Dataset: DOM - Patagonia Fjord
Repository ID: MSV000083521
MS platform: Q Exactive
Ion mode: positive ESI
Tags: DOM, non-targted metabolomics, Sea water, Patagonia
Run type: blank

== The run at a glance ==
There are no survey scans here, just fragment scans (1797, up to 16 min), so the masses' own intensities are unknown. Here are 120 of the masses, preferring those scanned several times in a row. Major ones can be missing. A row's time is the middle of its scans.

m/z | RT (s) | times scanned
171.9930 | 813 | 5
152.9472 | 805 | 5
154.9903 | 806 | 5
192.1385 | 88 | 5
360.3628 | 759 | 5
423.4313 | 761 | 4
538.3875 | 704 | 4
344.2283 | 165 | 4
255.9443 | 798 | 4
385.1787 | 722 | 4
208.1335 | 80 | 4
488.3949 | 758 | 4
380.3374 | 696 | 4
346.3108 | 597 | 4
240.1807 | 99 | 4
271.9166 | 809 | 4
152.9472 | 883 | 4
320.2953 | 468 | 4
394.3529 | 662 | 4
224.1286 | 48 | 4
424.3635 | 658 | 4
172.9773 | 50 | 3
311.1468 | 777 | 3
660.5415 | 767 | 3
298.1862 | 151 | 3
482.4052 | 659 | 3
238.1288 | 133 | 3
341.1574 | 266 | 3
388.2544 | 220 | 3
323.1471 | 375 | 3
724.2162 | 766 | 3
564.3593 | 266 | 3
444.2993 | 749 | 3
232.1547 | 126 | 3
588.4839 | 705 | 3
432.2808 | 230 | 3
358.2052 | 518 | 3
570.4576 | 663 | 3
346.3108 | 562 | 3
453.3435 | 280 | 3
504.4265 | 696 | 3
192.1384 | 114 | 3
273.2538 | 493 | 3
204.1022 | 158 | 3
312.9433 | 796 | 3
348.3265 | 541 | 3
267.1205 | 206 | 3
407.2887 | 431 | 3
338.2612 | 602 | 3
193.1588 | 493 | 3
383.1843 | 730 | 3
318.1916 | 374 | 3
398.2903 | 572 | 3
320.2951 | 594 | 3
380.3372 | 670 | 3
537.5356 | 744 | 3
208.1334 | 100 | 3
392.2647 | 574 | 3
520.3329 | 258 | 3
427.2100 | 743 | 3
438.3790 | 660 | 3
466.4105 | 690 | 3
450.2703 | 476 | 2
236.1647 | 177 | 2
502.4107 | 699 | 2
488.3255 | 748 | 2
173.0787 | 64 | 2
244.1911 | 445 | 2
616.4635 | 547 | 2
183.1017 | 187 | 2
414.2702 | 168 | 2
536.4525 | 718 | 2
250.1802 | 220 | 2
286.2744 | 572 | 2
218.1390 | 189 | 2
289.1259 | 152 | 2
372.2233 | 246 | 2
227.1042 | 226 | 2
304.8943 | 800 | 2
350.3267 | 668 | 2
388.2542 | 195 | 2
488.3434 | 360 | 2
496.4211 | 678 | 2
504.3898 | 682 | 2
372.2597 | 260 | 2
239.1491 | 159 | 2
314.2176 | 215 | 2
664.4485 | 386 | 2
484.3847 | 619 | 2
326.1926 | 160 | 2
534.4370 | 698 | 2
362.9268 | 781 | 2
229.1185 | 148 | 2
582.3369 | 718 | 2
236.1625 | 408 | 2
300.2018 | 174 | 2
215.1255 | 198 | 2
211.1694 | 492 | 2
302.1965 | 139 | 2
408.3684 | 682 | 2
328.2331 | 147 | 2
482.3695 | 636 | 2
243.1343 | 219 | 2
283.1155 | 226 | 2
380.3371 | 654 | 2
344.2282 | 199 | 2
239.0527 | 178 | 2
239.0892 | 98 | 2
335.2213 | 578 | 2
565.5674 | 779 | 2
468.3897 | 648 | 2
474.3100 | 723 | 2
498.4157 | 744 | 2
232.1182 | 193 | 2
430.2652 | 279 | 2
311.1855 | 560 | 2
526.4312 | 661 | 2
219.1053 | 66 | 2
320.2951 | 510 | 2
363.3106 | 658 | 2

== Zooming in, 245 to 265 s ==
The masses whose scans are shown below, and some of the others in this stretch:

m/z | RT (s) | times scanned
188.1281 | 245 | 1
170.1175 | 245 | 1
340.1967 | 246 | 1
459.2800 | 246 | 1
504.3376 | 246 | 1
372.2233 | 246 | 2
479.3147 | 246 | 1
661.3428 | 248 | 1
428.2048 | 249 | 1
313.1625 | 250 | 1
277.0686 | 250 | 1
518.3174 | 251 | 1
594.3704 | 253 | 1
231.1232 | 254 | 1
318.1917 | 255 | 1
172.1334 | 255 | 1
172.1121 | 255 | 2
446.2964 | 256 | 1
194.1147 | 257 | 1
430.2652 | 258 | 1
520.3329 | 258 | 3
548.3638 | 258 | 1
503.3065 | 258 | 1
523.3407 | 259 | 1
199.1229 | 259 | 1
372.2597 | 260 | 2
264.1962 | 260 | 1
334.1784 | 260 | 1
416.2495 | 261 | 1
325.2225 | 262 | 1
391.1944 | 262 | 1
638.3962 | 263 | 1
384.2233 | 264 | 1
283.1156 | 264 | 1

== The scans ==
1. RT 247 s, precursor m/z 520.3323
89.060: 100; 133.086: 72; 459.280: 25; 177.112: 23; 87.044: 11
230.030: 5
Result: Best structure, with high confidence: undecaethylene glycol, OCCOCCOCCOCCOCCOCCOCCOCCOCCOCCOCCO (C22H46O12, [M+NH4]+). Likely class: Organooxygen compounds.
Possible structures for C22H46O12 [M+NH4]+ (probability):
- undecaethylene glycol, OCCOCCOCCOCCOCCOCCOCCOCCOCCOCCOCCO: 94%
- other: 6%
Peak assignments:
- 87.044: C4H7O2+
- 89.060: C4H9O2+ from *CCOCCO
- 133.086: C6H13O3+ from *CCOCCOCCO
- 177.112: C8H17O4+ from *CCOCCOCCOCCO
- 459.280: C20H43O11+ from *OCCOCCOCCOCCOCCOCCOCCOCCOCCOCCO

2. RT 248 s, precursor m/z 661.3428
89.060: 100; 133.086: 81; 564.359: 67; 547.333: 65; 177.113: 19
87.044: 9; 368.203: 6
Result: Small ions: 133.086 C6H13O3+, 89.060 C4H9O2+, 87.044 C4H7O2+. Possible markers: 133.086 (polyethylene glycol unit), 89.060 (polyethylene glycol unit).

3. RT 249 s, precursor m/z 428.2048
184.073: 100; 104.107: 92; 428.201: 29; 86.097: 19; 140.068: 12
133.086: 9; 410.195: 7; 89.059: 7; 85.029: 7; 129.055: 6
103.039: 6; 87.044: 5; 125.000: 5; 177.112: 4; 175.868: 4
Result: Likely the lipid LPC 9:1;O2 (C17H34NO9P, [M+H]+).
Peak assignments:
- 85.029: C4H5O2+
- 86.097: C5H12N+
- 87.044: C4H7O2+
- 89.059: C4H9O2+
- 103.039: C4H7O3+
- 104.107: C5H14NO+
- 125.000: C2H6O4P+
- 129.055: C6H9O3+
- 133.086: C6H13O3+
- 177.112: C8H17O4+
- 184.073: C5H15NO4P+
- 410.195: C17H33NO8P+ (H2O lost)
- 428.201: precursor

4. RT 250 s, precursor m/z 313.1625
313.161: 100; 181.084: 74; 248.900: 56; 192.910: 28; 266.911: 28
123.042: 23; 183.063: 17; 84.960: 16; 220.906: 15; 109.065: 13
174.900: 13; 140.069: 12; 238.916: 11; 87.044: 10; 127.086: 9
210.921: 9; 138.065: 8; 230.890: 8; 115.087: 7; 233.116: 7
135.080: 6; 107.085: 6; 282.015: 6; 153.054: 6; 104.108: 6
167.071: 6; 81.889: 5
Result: C14H26NaO6+; most likely C14H26O6 as [M+Na]+. No structure assigned.

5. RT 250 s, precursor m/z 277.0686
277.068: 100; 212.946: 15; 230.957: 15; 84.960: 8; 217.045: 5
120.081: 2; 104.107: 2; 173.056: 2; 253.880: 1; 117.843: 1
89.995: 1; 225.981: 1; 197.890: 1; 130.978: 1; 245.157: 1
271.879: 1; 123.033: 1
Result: Small ions: 173.056 C6H9N2O4+.

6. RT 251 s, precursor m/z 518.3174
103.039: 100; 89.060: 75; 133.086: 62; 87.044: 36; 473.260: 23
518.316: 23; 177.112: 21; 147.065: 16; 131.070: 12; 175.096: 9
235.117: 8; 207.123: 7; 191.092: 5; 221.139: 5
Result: C22H48NO12+; most likely C22H44O12 as [M+NH4]+. No structure assigned. Likely class: Carboxylic acids and derivatives.
Possible structures for C22H44O12 [M+NH4]+ (probability):
- CCOC(=O)COCCOCCOCCOCCOCCOCCOCCOCCOCCO (in silico): 20%
- COC(=O)CCOCCOCCOCCOCCOCCOCCOCCOCCOCCO: 3%
- other: 77%
Peak assignments:
- 87.044: C4H7O2+
- 89.060: C4H9O2+
- 103.039: C4H7O3+
- 131.070: C6H11O3+
- 133.086: C6H13O3+
- 147.065: C6H11O4+
- 175.096: C8H15O4+
- 177.112: C8H17O4+
- 191.092: C8H15O5+
- 207.123: C9H19O5+
- 221.139: C10H21O5+
- 235.117: C10H19O6+
- 473.260: C20H41O12+ (C2H7N lost)
- 518.316: precursor

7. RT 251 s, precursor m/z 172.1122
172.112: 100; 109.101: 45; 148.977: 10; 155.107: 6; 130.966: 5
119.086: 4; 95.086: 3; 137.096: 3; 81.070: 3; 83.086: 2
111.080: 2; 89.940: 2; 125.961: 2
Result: Tentative composition C12H14N+.

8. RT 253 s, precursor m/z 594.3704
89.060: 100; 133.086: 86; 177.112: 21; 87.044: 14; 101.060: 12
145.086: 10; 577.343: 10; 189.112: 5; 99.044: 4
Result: C25H56NO14+; most likely C25H52O14 as [M+NH4]+. No structure assigned. Likely class: Glycerolipids.
Possible structures for C25H52O14 [M+NH4]+ (probability):
- OCCOCCOCCOCCOCCOCCOCC(O)COCCOCCOCCOCCOCCO (in silico): 7%
- OCCOCCOCCOCCOCCOCCOCCOCCOCCOCCOCCOCC(O)CO (in silico): 5%
- COC(O)COCCOCCOCCOCCOCCOCCOCCOCCOCCOCCOCCO: 4%
- OCCOCCOCCOCCOCCOCCOCCOCC(O)COCCOCCOCCOCCO (in silico): 3%
- other: 81%
Peak assignments:
- 87.044: C4H7O2+
- 89.060: C4H9O2+
- 99.044: C5H7O2+
- 101.060: C5H9O2+
- 133.086: C6H13O3+
- 145.086: C7H13O3+
- 177.112: C8H17O4+
- 189.112: C9H17O4+
- 577.343: C25H53O14+ (NH3 lost)

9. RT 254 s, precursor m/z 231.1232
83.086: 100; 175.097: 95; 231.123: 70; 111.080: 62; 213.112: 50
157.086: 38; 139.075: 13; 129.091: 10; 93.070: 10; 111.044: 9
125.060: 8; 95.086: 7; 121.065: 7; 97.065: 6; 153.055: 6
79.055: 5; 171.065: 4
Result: Composition C11H19O5+; not identified further.
Possible structures for C11H18O5 [M+H]+ (probability):
- 8-(oxiran-2-ylmethoxy)-8-oxooctanoic acid, O=C(O)CCCCCCC(=O)OCC1CO1: 24%
- O=C1CCCCCCC(=O)OC(CO)CO1 (in silico): 3%
- other: 73%
Peak assignments:
- 79.055: C6H7+
- 83.086: C6H11+
- 93.070: C7H9+
- 95.086: C7H11+
- 97.065: C6H9O+
- 111.044: C6H7O2+
- 111.080: C7H11O+
- 121.065: C8H9O+
- 125.060: C7H9O2+
- 129.091: C7H13O2+
- 139.075: C8H11O2+ (C3H8O3 lost)
- 153.055: C8H9O3+
- 157.086: C8H13O3+ (C3H6O2 lost)
- 171.065: C8H11O4+ (C3H8O lost)
- 175.097: C8H15O4+ (C3H4O lost)
- 213.112: C11H17O4+ (H2O lost)
- 231.123: precursor

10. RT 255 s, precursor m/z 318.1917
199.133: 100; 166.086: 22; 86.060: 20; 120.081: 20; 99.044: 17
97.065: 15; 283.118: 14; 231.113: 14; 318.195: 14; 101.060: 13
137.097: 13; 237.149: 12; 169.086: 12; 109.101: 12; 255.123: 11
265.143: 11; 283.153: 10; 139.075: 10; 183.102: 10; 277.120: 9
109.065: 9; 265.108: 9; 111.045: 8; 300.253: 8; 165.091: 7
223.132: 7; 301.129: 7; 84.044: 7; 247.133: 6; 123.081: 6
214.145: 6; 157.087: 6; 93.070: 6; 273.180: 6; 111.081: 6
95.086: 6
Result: Tentative composition C15H28NO6+.
Peak assignments:
- 93.070: C7H9+
- 95.086: C7H11+
- 97.065: C6H9O+
- 99.044: C5H7O2+
- 101.060: C5H9O2+
- 109.065: C7H9O+
- 109.101: C8H13+
- 111.045: C6H7O2+
- 111.081: C7H11O+
- 123.081: C8H11O+
- 137.097: C9H13O+
- 139.075: C8H11O2+
- 165.091: C10H13O2+
- 166.086: C9H12NO2+
- 169.086: C9H13O3+
- 183.102: C10H15O3+
- 199.133: C11H19O3+
- 237.149: C14H21O3+
- 247.133: C15H19O3+
- 255.123: C13H19O5+
- 265.143: C15H21O4+ (2 H2O + NH3 lost)
- 283.153: C15H23O5+ (H2O + NH3 lost)

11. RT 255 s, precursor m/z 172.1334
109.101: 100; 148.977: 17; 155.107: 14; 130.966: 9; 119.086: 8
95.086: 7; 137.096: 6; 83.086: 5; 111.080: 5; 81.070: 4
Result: C9H18NO2+; most likely C9H14O2 as [M+NH4]+. No structure assigned.
Peak assignments:
- 81.070: C6H9+ (C3H9NO2 lost)
- 83.086: C6H11+ (C3H7NO2 lost)
- 95.086: C7H11+ (C2H7NO2 lost)
- 109.101: C8H13+ (CH5NO2 lost)
- 111.080: C7H11O+ (C2H7NO lost)
- 119.086: C9H11+ (2 H2O + NH3 lost)
- 137.096: C9H13O+ (H2O + NH3 lost)
- 155.107: C9H15O2+ (NH3 lost)

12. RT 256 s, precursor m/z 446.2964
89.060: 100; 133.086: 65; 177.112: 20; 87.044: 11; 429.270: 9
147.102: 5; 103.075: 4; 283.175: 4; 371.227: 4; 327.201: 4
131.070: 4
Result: C19H44NO10+; most likely C19H40O10 as [M+NH4]+. No structure assigned. Likely class: Organooxygen compounds.
Possible structures for C19H40O10 [M+NH4]+ (probability):
- CC(O)COCCOCCOCCOCCOCCOCCOCCOCCO: 27%
- CC(CO)OCCOCCOCCOCCOCCOCCOCCOCCO (in silico): 9%
- nonaethylene glycol monomethyl ether, COCCOCCOCCOCCOCCOCCOCCOCCOCCO: 7%
- OCCCOCCOCCOCCOCCOCCOCCOCCOCCO (in silico): 4%
- other: 53%
Peak assignments:
- 87.044: C4H7O2+
- 89.060: C4H9O2+
- 103.075: C5H11O2+
- 131.070: C6H11O3+
- 133.086: C6H13O3+
- 147.102: C7H15O3+
- 177.112: C8H17O4+
- 283.175: C12H27O7+
- 327.201: C14H31O8+
- 371.227: C16H35O9+ (C3H9NO lost)
- 429.270: C19H41O10+ (NH3 lost)

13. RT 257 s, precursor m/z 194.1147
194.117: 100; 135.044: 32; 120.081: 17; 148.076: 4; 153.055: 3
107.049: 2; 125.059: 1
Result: Small ions: 120.081 C8H10N+. Possible markers: 120.081 (phenylalanine immonium).

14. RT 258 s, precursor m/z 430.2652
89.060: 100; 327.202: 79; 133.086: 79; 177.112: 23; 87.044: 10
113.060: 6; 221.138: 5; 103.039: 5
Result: C18H40NO10+; most likely C18H36O10 as [M+NH4]+. No structure assigned. Likely class: Organooxygen compounds.
Possible structures for C18H36O10 [M+NH4]+ (probability):
- COC(=O)CCOCCOCCOCCOCCOCCOCCOCCO: 10%
- O=C(O)CCCOCCOCCOCCOCCOCCOCCOCCO (in silico): 6%
- CC(=O)C(O)COCCOCCOCCOCCOCCOCCOCCO (in silico): 3%
- other: 81%
Peak assignments:
- 87.044: C4H7O2+
- 89.060: C4H9O2+
- 103.039: C4H7O3+
- 113.060: C6H9O2+
- 133.086: C6H13O3+
- 177.112: C8H17O4+
- 221.138: C10H21O5+
- 327.202: C14H31O8+

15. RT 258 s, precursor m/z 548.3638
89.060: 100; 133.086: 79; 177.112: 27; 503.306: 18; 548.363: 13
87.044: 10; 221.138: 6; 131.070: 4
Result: C24H54NO12+; most likely C24H50O12 as [M+NH4]+. No structure assigned. Likely class: Organooxygen compounds.
Possible structures for C24H50O12 [M+NH4]+ (probability):
- CCOCCOCCOCCOCCOCCOCCOCCOCCOCCOCCOCCO (in silico): 13%
- other: 87%
Peak assignments:
- 87.044: C4H7O2+
- 89.060: C4H9O2+
- 131.070: C6H11O3+
- 133.086: C6H13O3+
- 177.112: C8H17O4+
- 221.138: C10H21O5+
- 503.306: C22H47O12+ (C2H7N lost)
- 548.363: precursor

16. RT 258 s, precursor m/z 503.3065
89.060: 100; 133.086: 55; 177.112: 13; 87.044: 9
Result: Comes out with scan 1, and together they fit one molecule, C22H46O12, as [M+NH4]+ there and [M+H]+ here. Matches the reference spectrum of undecaethylene glycol. Formula C22H46O12, ion [M+H]+, structure OCCOCCOCCOCCOCCOCCOCCOCCOCCOCCOCCO. (Organooxygen compounds).
Peak assignments:
- 87.044: C4H7O2+
- 89.060: C4H9O2+ from *CCOCCO
- 133.086: C6H13O3+ from *CCOCCOCCO
- 177.112: C8H17O4+ from *CCOCCOCCOCCO

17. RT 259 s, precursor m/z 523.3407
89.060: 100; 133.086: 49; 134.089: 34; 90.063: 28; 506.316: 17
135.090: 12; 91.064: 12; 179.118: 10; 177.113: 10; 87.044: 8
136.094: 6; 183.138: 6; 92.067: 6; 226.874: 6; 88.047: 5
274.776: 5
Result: Small ions: 133.086 C6H13O3+, 89.060 C4H9O2+, 87.044 C4H7O2+. Possible markers: 133.086 (polyethylene glycol unit), 89.060 (polyethylene glycol unit).

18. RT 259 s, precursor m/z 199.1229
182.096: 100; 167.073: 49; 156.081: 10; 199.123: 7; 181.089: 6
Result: C13H15N2+; most likely C13H14N2 as [M+H]+. No structure assigned.
Possible structures for C13H14N2 [M+H]+ (probability):
- Lanicemine, NC(Cc1ccccn1)c1ccccc1: 43%
- other: 57%
Peak assignments:
- 156.081: C11H10N+ (C2H5N lost)
- 167.073: C12H9N+•
- 182.096: C13H12N+ (NH3 lost)
- 199.123: precursor

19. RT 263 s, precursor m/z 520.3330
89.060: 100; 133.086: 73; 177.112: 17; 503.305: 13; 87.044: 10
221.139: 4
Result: Putatively undecaethylene glycol (C22H46O12, [M+NH4]+): OCCOCCOCCOCCOCCOCCOCCOCCOCCOCCOCCO. Class: Organooxygen compounds.
Peak assignments:
- 87.044: C4H7O2+
- 89.060: C4H9O2+ from *CCOCCO
- 133.086: C6H13O3+ from *CCOCCOCCO
- 177.112: C8H17O4+ from *CCOCCOCCOCCO
- 221.139: C10H21O5+ from *CCOCCOCCOCCOCCO
- 503.305: C22H47O12+ (NH3 lost)

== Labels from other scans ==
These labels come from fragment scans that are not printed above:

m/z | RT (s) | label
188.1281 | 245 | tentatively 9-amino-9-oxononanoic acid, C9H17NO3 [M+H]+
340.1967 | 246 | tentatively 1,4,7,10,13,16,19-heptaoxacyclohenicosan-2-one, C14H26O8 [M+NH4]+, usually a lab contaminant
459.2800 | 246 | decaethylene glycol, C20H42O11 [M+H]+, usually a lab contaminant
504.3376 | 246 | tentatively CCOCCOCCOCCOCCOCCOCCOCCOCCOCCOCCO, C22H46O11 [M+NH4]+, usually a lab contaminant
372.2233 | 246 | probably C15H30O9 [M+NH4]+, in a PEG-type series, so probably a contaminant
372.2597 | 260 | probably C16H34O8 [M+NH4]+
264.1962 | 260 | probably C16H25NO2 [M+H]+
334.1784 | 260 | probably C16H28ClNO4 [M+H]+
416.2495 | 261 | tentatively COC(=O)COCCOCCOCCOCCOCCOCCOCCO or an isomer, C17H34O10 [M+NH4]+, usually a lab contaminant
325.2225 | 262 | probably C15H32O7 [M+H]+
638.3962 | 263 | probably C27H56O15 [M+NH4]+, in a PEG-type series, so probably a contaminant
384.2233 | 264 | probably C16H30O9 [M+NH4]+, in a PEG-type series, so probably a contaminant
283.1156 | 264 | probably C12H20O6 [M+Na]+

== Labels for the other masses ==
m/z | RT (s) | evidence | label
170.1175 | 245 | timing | probably [M+H-H2O]+ of the molecule that gives 188.1281 (tentatively 9-amino-9-oxononanoic acid)
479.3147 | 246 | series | likely an ethoxylated polymer, one of a series 44.026 Da apart in neutral mass
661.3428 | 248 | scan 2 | not assigned
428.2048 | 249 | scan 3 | likely LPC 9:1;O2, C17H34NO9P [M+H]+
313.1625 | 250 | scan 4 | probably C14H26O6 [M+Na]+
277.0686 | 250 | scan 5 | not assigned
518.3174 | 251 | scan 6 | probably C22H44O12 [M+NH4]+, in a PEG-type series, so probably a contaminant
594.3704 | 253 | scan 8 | probably C25H52O14 [M+NH4]+, in a PEG-type series, so probably a contaminant
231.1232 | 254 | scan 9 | C11H19O5+
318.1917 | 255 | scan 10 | tentatively C15H28NO6+
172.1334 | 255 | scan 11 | probably C9H14O2 [M+NH4]+
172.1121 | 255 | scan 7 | tentatively C12H14N+
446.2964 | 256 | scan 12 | probably C19H40O10 [M+NH4]+, in a PEG-type series, so probably a contaminant
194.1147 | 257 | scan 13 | not assigned
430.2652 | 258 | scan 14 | probably C18H36O10 [M+NH4]+, in a PEG-type series, so probably a contaminant
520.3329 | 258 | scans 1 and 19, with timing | probably [M+NH4]+ of the molecule that gives 503.3065 (putatively undecaethylene glycol), usually a lab contaminant
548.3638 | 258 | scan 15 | probably C24H50O12 [M+NH4]+, in a PEG-type series, so probably a contaminant
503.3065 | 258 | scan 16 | putatively undecaethylene glycol, C22H46O12 [M+H]+, usually a lab contaminant
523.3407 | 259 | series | likely an ethoxylated polymer, one of a series 44.026 Da apart in neutral mass
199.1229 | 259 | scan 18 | probably C13H14N2 [M+H]+
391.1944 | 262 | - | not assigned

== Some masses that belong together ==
- At 245 s, 2 masses probably come from one molecule, tentatively 9-amino-9-oxononanoic acid (C9H17NO3): 188.1281 [M+H]+ and 170.1175 [M+H-H2O]+.
- At 258 s, 2 masses probably come from one molecule, putatively undecaethylene glycol (C22H46O12), usually a lab contaminant: 503.3065 [M+H]+ and 520.3329 [M+NH4]+.